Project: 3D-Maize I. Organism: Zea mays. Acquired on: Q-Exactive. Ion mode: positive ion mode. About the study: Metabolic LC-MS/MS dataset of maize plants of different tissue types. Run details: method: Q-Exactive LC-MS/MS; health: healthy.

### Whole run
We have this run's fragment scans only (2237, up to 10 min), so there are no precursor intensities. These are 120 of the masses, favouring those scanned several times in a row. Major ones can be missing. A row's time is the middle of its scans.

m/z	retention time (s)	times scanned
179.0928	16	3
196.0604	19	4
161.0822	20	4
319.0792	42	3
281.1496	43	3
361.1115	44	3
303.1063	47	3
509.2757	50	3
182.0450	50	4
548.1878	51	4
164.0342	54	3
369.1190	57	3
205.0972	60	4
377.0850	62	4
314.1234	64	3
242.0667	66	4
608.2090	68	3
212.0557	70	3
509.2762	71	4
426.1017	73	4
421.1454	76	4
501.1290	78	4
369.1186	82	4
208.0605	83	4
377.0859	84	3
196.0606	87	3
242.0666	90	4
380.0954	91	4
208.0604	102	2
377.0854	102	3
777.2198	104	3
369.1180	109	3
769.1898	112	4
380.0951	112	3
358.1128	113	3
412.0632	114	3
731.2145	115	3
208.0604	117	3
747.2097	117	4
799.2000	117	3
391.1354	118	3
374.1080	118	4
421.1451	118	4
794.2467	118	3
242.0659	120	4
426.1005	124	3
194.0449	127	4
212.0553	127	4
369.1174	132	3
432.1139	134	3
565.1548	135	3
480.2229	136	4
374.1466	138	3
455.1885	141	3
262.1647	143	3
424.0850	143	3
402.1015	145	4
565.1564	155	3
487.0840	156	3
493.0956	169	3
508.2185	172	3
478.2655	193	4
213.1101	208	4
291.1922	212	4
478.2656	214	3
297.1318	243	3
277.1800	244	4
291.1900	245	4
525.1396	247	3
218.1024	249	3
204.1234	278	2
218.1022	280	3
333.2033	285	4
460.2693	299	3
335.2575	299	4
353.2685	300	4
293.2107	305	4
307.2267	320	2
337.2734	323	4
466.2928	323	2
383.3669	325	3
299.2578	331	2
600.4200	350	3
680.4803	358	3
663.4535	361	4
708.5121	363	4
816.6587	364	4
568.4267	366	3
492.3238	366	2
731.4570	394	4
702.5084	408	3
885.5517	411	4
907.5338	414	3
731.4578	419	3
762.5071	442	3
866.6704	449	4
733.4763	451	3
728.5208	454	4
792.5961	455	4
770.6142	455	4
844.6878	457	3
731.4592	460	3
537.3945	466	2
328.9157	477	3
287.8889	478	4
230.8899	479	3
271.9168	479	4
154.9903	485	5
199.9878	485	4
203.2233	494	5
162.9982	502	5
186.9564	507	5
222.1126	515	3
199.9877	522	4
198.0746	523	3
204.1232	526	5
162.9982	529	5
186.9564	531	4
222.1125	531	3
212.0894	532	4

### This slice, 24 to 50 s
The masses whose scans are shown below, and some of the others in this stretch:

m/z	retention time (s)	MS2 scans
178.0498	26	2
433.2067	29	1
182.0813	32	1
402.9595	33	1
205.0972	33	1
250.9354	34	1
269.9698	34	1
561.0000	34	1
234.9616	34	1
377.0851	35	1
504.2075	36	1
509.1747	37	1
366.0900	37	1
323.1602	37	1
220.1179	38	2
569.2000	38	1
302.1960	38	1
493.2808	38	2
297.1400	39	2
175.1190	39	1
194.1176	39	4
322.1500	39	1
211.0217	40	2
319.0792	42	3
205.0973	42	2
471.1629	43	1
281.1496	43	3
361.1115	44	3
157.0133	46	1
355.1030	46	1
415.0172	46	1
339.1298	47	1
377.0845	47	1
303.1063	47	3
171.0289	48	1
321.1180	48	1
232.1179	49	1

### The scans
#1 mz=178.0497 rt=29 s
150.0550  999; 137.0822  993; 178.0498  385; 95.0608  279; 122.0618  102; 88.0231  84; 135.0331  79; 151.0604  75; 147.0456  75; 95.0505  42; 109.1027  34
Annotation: Ion formula C9H8NO3+; adduct and structure open. A better scan would help confirm this.

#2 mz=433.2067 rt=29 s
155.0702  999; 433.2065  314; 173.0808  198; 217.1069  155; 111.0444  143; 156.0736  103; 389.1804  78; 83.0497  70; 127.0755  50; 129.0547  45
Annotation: Tentatively 1,4,7,14,17,20-hexaoxacyclohexacosane-8,13,21,26-tetrone, O=C1CCCCC(=O)OCCOCCOC(=O)CCCCC(=O)OCCOCCO1 (C20H32O10, [M+H]+). Confidence 0.67.
Peak assignments: 83.0497 = C5H7O+; 111.0444 = C6H7O2+; 127.0755 = C7H11O2+; 129.0547 = C6H9O3+; 155.0702 = C8H11O3+; 173.0808 = C8H13O4+; 217.1069 = C10H17O5+; 389.1804 = C18H29O9+ (C2H4O lost); 433.2065 = C20H33O10+ (precursor)
Possible structures for C20H32O10 [M+H]+ (probability): 1,4,7,14,17,20-hexaoxacyclohexacosane-8,13,21,26-tetrone, O=C1CCCCC(=O)OCCOCCOC(=O)CCCCC(=O)OCCOCCO1 (0.67); something else (0.33)

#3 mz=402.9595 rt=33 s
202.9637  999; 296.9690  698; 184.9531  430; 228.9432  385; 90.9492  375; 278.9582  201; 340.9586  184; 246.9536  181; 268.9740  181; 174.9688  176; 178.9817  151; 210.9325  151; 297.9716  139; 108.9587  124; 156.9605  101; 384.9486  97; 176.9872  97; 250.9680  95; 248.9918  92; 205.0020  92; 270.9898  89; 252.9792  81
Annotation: Likely inorganic or metal-containing ion. Confidence 0.80.

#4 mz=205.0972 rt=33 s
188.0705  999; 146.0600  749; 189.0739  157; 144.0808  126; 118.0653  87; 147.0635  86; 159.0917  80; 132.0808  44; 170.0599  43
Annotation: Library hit: Tryptophan; C11H12N2O2; [M+H]+; NC(Cc1c[nH]c2ccccc12)C(=O)O. The spectrum does not separate it from O=C(O)CNCc1c[nH]c2ccccc12.
Peak assignments: 118.0653 = C8H8N+ (C3H5NO2 lost); 132.0808 = C9H10N+ (C2H3NO2 lost); 144.0808 = C10H10N+ (CH3NO2 lost); 146.0600 = C9H8NO+ (C2H5NO lost); 159.0917 = C10H11N2+ (CH2O2 lost); 170.0599 = C11H8NO+ (H2O + NH3 lost); 188.0705 = C11H10NO2+ (NH3 lost)

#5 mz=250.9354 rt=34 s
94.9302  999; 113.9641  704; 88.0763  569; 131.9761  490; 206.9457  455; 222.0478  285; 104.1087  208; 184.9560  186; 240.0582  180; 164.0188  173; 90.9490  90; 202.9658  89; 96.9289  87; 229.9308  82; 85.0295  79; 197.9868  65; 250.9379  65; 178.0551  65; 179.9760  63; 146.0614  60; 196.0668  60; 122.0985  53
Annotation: Likely inorganic or metal-containing ion. Confidence 0.80.

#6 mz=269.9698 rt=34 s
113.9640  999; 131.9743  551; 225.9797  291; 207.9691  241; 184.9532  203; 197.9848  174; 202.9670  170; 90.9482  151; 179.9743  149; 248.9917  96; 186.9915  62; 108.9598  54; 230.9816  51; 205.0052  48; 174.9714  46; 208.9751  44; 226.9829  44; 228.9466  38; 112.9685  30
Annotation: Likely inorganic or metal-containing ion. Confidence 0.80.

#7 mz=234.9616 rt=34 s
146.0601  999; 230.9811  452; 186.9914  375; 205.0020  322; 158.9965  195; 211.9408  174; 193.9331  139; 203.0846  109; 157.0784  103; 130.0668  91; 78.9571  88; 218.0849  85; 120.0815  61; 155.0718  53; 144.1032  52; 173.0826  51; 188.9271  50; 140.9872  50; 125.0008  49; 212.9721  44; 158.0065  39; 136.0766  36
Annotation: No formula scored well. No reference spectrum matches.

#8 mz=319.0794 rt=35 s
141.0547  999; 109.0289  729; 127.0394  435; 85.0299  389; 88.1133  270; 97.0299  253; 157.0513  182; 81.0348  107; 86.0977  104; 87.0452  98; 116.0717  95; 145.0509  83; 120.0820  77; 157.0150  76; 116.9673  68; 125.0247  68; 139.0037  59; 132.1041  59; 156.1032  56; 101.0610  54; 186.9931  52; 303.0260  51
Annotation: Low-mass fragments fit 157.0513 C8H5N4+, 127.0394 C6H7O3+, 109.0289 C6H5O2+. No formula scored well. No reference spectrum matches.

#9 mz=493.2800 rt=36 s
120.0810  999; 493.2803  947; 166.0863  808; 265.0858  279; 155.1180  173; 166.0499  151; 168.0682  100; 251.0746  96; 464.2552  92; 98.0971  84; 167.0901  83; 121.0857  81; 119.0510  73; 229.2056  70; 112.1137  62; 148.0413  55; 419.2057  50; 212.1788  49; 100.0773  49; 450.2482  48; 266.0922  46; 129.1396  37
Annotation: Tentative composition C28H37N4O4+. Confidence 0.56.
Peak assignments: 98.0971 = C6H12N+; 120.0810 = C8H10N+; 155.1180 = C8H15N2O+; 166.0499 = C8H8NO3+; 166.0863 = C9H12NO2+; 168.0682 = C11H8N2+•; 265.0858 = C17H13O3+; 266.0922 = C15H12N3O2+; 464.2552 = C27H34N3O4+ (CH3N lost); 493.2803 = C28H37N4O4+ (precursor)
Possible structures for C28H36N4O4 [M+H]+ (probability): O=C1C2c3cc(ccc3OC2c2ccc(O)cc2)C2CC(O)=NCCCN1CCCCNCCCN2 (0.20); O=C1CC2NCCCNCCCCN(CCCN1)C(=O)C=Cc1ccc(O)c(c1)Oc1ccc2cc1 (0.12); something else (0.68)

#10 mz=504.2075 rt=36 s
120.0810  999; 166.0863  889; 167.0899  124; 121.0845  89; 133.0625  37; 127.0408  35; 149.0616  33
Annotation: Tentative composition C22H34NO12+. Confidence 0.77. Likely class: Carboxylic acids and derivatives.
Peak assignments: 120.0810 = C8H10N+; 166.0863 = C9H12NO2+

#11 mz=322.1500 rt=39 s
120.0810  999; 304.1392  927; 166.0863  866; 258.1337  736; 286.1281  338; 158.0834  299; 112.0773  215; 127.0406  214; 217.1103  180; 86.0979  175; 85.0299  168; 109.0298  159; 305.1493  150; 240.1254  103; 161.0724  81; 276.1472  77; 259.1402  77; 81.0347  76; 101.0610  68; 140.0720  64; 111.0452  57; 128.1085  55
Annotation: Losses from the precursor: H2O to 304.1392, CH2O2 + H2O to 258.1337. Ranked ion formulas (unconfirmed): C13H24NO8+, score 0.94. The first would be C13H23NO8 as [M+H]+. Assuming C13H24NO8+: peaks explained: 304.1392 C13H22NO7+, 286.1281 C13H20NO6+, 258.1337 C12H20NO5+, 166.0863 C9H12NO2+, 120.0810 C8H10N+, 111.0452 C6H7O2+, 81.0347 C5H5O+. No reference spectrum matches.

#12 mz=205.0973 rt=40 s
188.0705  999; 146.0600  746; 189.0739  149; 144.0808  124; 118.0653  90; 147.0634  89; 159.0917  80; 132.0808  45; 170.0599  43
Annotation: C11H12N2O2, seen as [M+H]+. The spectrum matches Tryptophan, NC(Cc1c[nH]c2ccccc12)C(=O)O (MSI level 2). Ambiguous: O=C(O)CNCc1c[nH]c2ccccc12 fits too.
Peak assignments: 118.0653 = C8H8N+ (C3H5NO2 lost); 132.0808 = C9H10N+ (C2H3NO2 lost); 144.0808 = C10H10N+ (CH3NO2 lost); 146.0600 = C9H8NO+ (C2H5NO lost); 159.0917 = C10H11N2+ (CH2O2 lost); 170.0599 = C11H8NO+ (H2O + NH3 lost); 188.0705 = C11H10NO2+ (NH3 lost)

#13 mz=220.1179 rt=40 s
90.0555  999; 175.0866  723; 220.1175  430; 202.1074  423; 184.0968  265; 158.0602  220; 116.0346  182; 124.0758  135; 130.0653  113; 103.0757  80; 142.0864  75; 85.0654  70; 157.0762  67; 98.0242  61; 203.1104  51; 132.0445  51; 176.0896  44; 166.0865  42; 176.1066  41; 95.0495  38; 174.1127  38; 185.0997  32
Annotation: Best structure, with high confidence: pantothenic acid, CC(C)(CO)C(O)C(=O)NCCC(=O)O (C9H17NO5, [M+H]+). Confidence 0.94.
Peak assignments: 85.0654 = C5H9O+; 90.0555 = C3H8NO2+; 98.0242 = C4H4NO2+; 103.0757 = C5H11O2+ (piece *C(O)C(C)(C)CO); 116.0346 = C4H6NO3+ (piece *C(=O)NCCC(=O)O); 124.0758 = C7H10NO+; 130.0653 = C9H8N+; 132.0445 = C8H6NO+; 142.0864 = C7H12NO2+ (C2H6O3 lost); 166.0865 = C9H12NO2+ (3 H2O lost); 184.0968 = C9H14NO3+ (2 H2O lost); 202.1074 = C9H16NO4+ (H2O lost); 220.1175 = C9H18NO5+ (precursor)
Possible structures for C9H17NO5 [M+H]+ (probability): pantothenic acid, CC(C)(CO)C(O)C(=O)NCCC(=O)O (0.94); something else (0.06)

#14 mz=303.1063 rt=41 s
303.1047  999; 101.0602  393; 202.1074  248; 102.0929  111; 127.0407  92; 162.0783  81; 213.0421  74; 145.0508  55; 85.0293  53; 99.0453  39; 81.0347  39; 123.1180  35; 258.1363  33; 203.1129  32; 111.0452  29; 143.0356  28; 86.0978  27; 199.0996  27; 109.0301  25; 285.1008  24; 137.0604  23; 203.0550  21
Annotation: Low-mass fragments fit 101.0602 C5H9O2+, 85.0293 C4H5O2+. No formula scored well. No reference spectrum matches.

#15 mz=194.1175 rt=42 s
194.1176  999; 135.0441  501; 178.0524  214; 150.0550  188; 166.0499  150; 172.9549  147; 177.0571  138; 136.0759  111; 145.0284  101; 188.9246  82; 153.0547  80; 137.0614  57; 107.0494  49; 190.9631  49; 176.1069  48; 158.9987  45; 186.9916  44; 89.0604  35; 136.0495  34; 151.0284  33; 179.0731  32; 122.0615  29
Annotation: Tentative composition C11H16NO2+.

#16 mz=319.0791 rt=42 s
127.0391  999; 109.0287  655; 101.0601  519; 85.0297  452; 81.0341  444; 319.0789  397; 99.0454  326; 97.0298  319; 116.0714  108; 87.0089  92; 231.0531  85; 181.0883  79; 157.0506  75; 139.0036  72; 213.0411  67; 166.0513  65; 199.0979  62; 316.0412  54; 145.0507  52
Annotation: Ion formula C14H16NaO7+; adduct and structure open. Another ion of the same compound would help confirm this. Confidence 0.90.
Peak assignments: 81.0341 = C5H5O+; 87.0089 = C3H3O3+; 101.0601 = C5H9O2+; 109.0287 = C6H5O2+; 127.0391 = C6H7O3+; 145.0507 = C6H9O4+; 157.0506 = C7H9O4+; 199.0979 = C10H15O4+; 319.0789 = C14H16NaO7+ (precursor)

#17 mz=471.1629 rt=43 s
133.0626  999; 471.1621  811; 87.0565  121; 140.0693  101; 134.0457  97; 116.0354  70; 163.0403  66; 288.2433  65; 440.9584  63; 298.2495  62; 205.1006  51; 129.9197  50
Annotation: Tentative composition C20H32KO10+. Another ion of the same compound would help confirm this. Some main peaks are unassigned, so the spectrum may be mixed.

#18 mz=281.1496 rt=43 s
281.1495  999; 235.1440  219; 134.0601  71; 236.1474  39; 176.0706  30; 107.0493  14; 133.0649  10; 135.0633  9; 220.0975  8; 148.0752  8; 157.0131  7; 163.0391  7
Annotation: Tentative composition C14H21N2O4+. Confidence 0.90.
Peak assignments: 107.0493 = C7H7O+; 133.0649 = C9H9O+; 134.0601 = C8H8NO+; 176.0706 = C10H10NO2+; 235.1440 = C13H19N2O2+ (CH2O2 lost); 281.1495 = C14H21N2O4+ (precursor)
Possible structures for C14H20N2O4 [M+H]+ (probability): CCC(C)C(N=Cc1c(CO)cnc(C)c1O)C(=O)O (0.17); Val-Tyr, CC(C)C(N)C(=O)NC(Cc1ccc(O)cc1)C(=O)O (0.03); something else (0.80)

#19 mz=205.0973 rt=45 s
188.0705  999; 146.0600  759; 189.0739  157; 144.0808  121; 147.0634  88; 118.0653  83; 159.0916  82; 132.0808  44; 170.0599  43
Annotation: [M+H]+ of Tryptophan (C11H12N2O2); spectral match. NC(Cc1c[nH]c2ccccc12)C(=O)O The isomer O=C(O)CNCc1c[nH]c2ccccc12 fits about as well.
Peak assignments: 118.0653 = C8H8N+ (C3H5NO2 lost); 132.0808 = C9H10N+ (C2H3NO2 lost); 144.0808 = C10H10N+ (CH3NO2 lost); 146.0600 = C9H8NO+ (C2H5NO lost); 159.0916 = C10H11N2+ (CH2O2 lost); 170.0599 = C11H8NO+ (H2O + NH3 lost); 188.0705 = C11H10NO2+ (NH3 lost)

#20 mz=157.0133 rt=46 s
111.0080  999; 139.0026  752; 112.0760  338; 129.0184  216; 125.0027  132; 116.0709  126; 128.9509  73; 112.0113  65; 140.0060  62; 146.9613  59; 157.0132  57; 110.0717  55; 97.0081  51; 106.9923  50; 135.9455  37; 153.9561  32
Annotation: Ion formula C6H5O5+; adduct and structure open. A better scan would help confirm this. Confidence 0.98.
Peak assignments: 111.0080 = C5H3O3+ (CH2O2 lost); 129.0184 = C5H5O4+ (CO lost); 157.0132 = C6H5O5+ (precursor)

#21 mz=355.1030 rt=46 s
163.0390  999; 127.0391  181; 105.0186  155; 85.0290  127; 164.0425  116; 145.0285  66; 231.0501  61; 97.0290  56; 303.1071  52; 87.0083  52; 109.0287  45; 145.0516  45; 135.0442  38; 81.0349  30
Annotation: [M+H]+ of C16H18O9; a weak lead is Chlorogenic Acid, O=C(C=Cc1ccc(O)c(O)c1)OC1CC(O)(C(=O)O)CC(O)C1O or something close to it. Confidence 0.67.
Peak assignments: 85.0290 = C4H5O2+; 87.0083 = C3H3O3+; 97.0290 = C5H5O2+; 105.0186 = C3H5O4+; 109.0287 = C6H5O2+; 127.0391 = C6H7O3+; 145.0285 = C9H5O2+; 163.0390 = C9H7O3+; 231.0501 = C9H11O7+
Possible structures for C16H18O9 [M+H]+ (probability): Chlorogenic Acid, O=C(C=Cc1ccc(O)c(O)c1)OC1CC(O)(C(=O)O)CC(O)C1O (0.44); 1-Caffeoylquinic acid, O=C(C=Cc1ccc(O)c(O)c1)OC1(C(=O)O)CC(O)C(O)C(O)C1 (0.22); Cryptochlorogenic acid, O=C(C=Cc1ccc(O)c(O)c1)OC1C(O)CC(O)(C(=O)O)CC1O (0.09); O=C(C=Cc1ccc(O)c(O)c1)C1C(O)C(O)C(O)CC1(O)C(=O)O (0.04); O=COC1(O)CC(O)C(O)C(OC(=O)C=Cc2ccc(O)c(O)c2)C1 (0.04); something else (0.17)

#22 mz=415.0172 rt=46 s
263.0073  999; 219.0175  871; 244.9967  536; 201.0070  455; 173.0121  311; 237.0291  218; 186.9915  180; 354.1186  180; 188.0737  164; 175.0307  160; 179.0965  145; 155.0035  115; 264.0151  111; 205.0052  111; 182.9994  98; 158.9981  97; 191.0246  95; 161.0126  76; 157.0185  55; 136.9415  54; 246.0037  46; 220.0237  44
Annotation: Likely metal adduct ion. Confidence 0.69.

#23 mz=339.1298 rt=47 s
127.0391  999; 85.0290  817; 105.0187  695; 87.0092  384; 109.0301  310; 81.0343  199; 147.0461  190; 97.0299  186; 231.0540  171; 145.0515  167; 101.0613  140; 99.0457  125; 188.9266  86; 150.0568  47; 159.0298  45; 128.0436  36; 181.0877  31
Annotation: Tentative composition C13H23O10+. Another ion of the same compound would help confirm this. Confidence 0.74.
Peak assignments: 81.0343 = C5H5O+; 85.0290 = C4H5O2+; 105.0187 = C3H5O4+; 127.0391 = C6H7O3+; 159.0298 = C6H7O5+

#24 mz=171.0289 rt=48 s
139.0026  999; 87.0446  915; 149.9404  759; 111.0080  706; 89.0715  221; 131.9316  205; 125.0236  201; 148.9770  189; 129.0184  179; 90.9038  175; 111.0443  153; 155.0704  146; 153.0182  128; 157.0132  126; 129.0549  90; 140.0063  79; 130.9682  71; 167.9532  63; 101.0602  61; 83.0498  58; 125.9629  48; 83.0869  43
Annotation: Ion C7H7O5+, likely [M+H]+ of C7H6O5; structure open. Confidence 0.83.
Peak assignments: 83.0498 = C5H7O+ (C2O4 lost); 87.0446 = C4H7O2+ (C3O3 lost); 111.0080 = C5H3O3+ (C2H4O2 lost); 125.0236 = C6H5O3+ (CH2O2 lost); 129.0184 = C5H5O4+ (C2H2O lost); 153.0182 = C7H5O4+ (H2O lost); 157.0132 = C6H5O5+ (CH2 lost)

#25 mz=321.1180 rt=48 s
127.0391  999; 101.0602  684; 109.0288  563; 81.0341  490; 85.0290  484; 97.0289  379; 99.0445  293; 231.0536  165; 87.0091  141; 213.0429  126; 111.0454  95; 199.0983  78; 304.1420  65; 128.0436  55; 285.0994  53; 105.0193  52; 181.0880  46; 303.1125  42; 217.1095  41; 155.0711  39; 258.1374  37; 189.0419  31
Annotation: Ion C13H21O9+, likely [M+H]+ of C13H20O9; structure open. Confidence 0.81.
Peak assignments: 81.0341 = C5H5O+; 85.0290 = C4H5O2+; 97.0289 = C5H5O2+; 99.0445 = C5H7O2+; 101.0602 = C5H9O2+; 105.0193 = C3H5O4+; 109.0288 = C6H5O2+; 127.0391 = C6H7O3+

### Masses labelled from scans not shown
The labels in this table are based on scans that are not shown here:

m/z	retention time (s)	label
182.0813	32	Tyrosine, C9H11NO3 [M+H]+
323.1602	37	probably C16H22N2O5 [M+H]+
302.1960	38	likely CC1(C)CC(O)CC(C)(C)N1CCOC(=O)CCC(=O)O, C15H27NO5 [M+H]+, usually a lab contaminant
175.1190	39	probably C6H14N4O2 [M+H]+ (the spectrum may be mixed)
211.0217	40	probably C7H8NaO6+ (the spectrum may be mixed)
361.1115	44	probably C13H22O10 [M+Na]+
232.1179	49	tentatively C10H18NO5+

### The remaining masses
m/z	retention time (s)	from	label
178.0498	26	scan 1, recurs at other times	probably C9H8NO3+ (perhaps background, or a peak's tail)
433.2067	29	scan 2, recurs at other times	tentatively 1,4,7,14,17,20-hexaoxacyclohexacosane-8,13,21,26-tetrone, C20H32O10 [M+H]+, usually a lab contaminant (perhaps background, or a peak's tail)
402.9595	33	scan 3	probably an inorganic or metal-containing ion
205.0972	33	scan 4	putatively Tryptophan or an isomer, C11H12N2O2 [M+H]+
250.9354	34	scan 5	probably an inorganic or metal-containing ion
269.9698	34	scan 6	probably an inorganic or metal-containing ion
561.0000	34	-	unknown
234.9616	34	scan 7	unknown
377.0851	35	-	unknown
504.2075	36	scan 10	tentatively C22H34NO12+
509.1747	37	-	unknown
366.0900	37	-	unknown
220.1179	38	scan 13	pantothenic acid, C9H17NO5 [M+H]+
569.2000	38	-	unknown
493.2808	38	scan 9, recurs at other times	tentatively C28H37N4O4+ (perhaps background, or a peak's tail)
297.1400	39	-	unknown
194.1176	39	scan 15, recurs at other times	tentatively C11H16NO2+ (perhaps background, or a peak's tail)
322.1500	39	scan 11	unknown
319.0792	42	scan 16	probably C14H16NaO7+
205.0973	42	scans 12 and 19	putatively Tryptophan or an isomer, C11H12N2O2 [M+H]+
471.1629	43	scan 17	tentatively C20H32KO10+ (the spectrum may be mixed)
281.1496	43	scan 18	tentatively C14H21N2O4+
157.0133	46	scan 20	probably C6H5O5+
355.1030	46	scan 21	tentatively Chlorogenic Acid or an isomer, C16H18O9 [M+H]+
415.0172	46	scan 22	probably a metal adduct ion
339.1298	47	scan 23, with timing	probably [M+H]+ of the molecule that gives 361.1115 (C13H22O10)
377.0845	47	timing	probably [M+Na]+ of the molecule that gives 355.1030 (tentatively Chlorogenic Acid or an isomer)
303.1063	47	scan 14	unknown
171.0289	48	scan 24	probably C7H6O5 [M+H]+
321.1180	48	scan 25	probably C13H20O9 [M+H]+

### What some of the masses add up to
- At 44 s, 2 masses probably come from one molecule, C13H22O10: 361.1115 [M+Na]+ and 339.1298 [M+H]+.
- At 46 s, 2 masses probably come from one molecule, tentatively Chlorogenic Acid or an isomer (C16H18O9): 355.1030 [M+H]+ and 377.0845 [M+Na]+.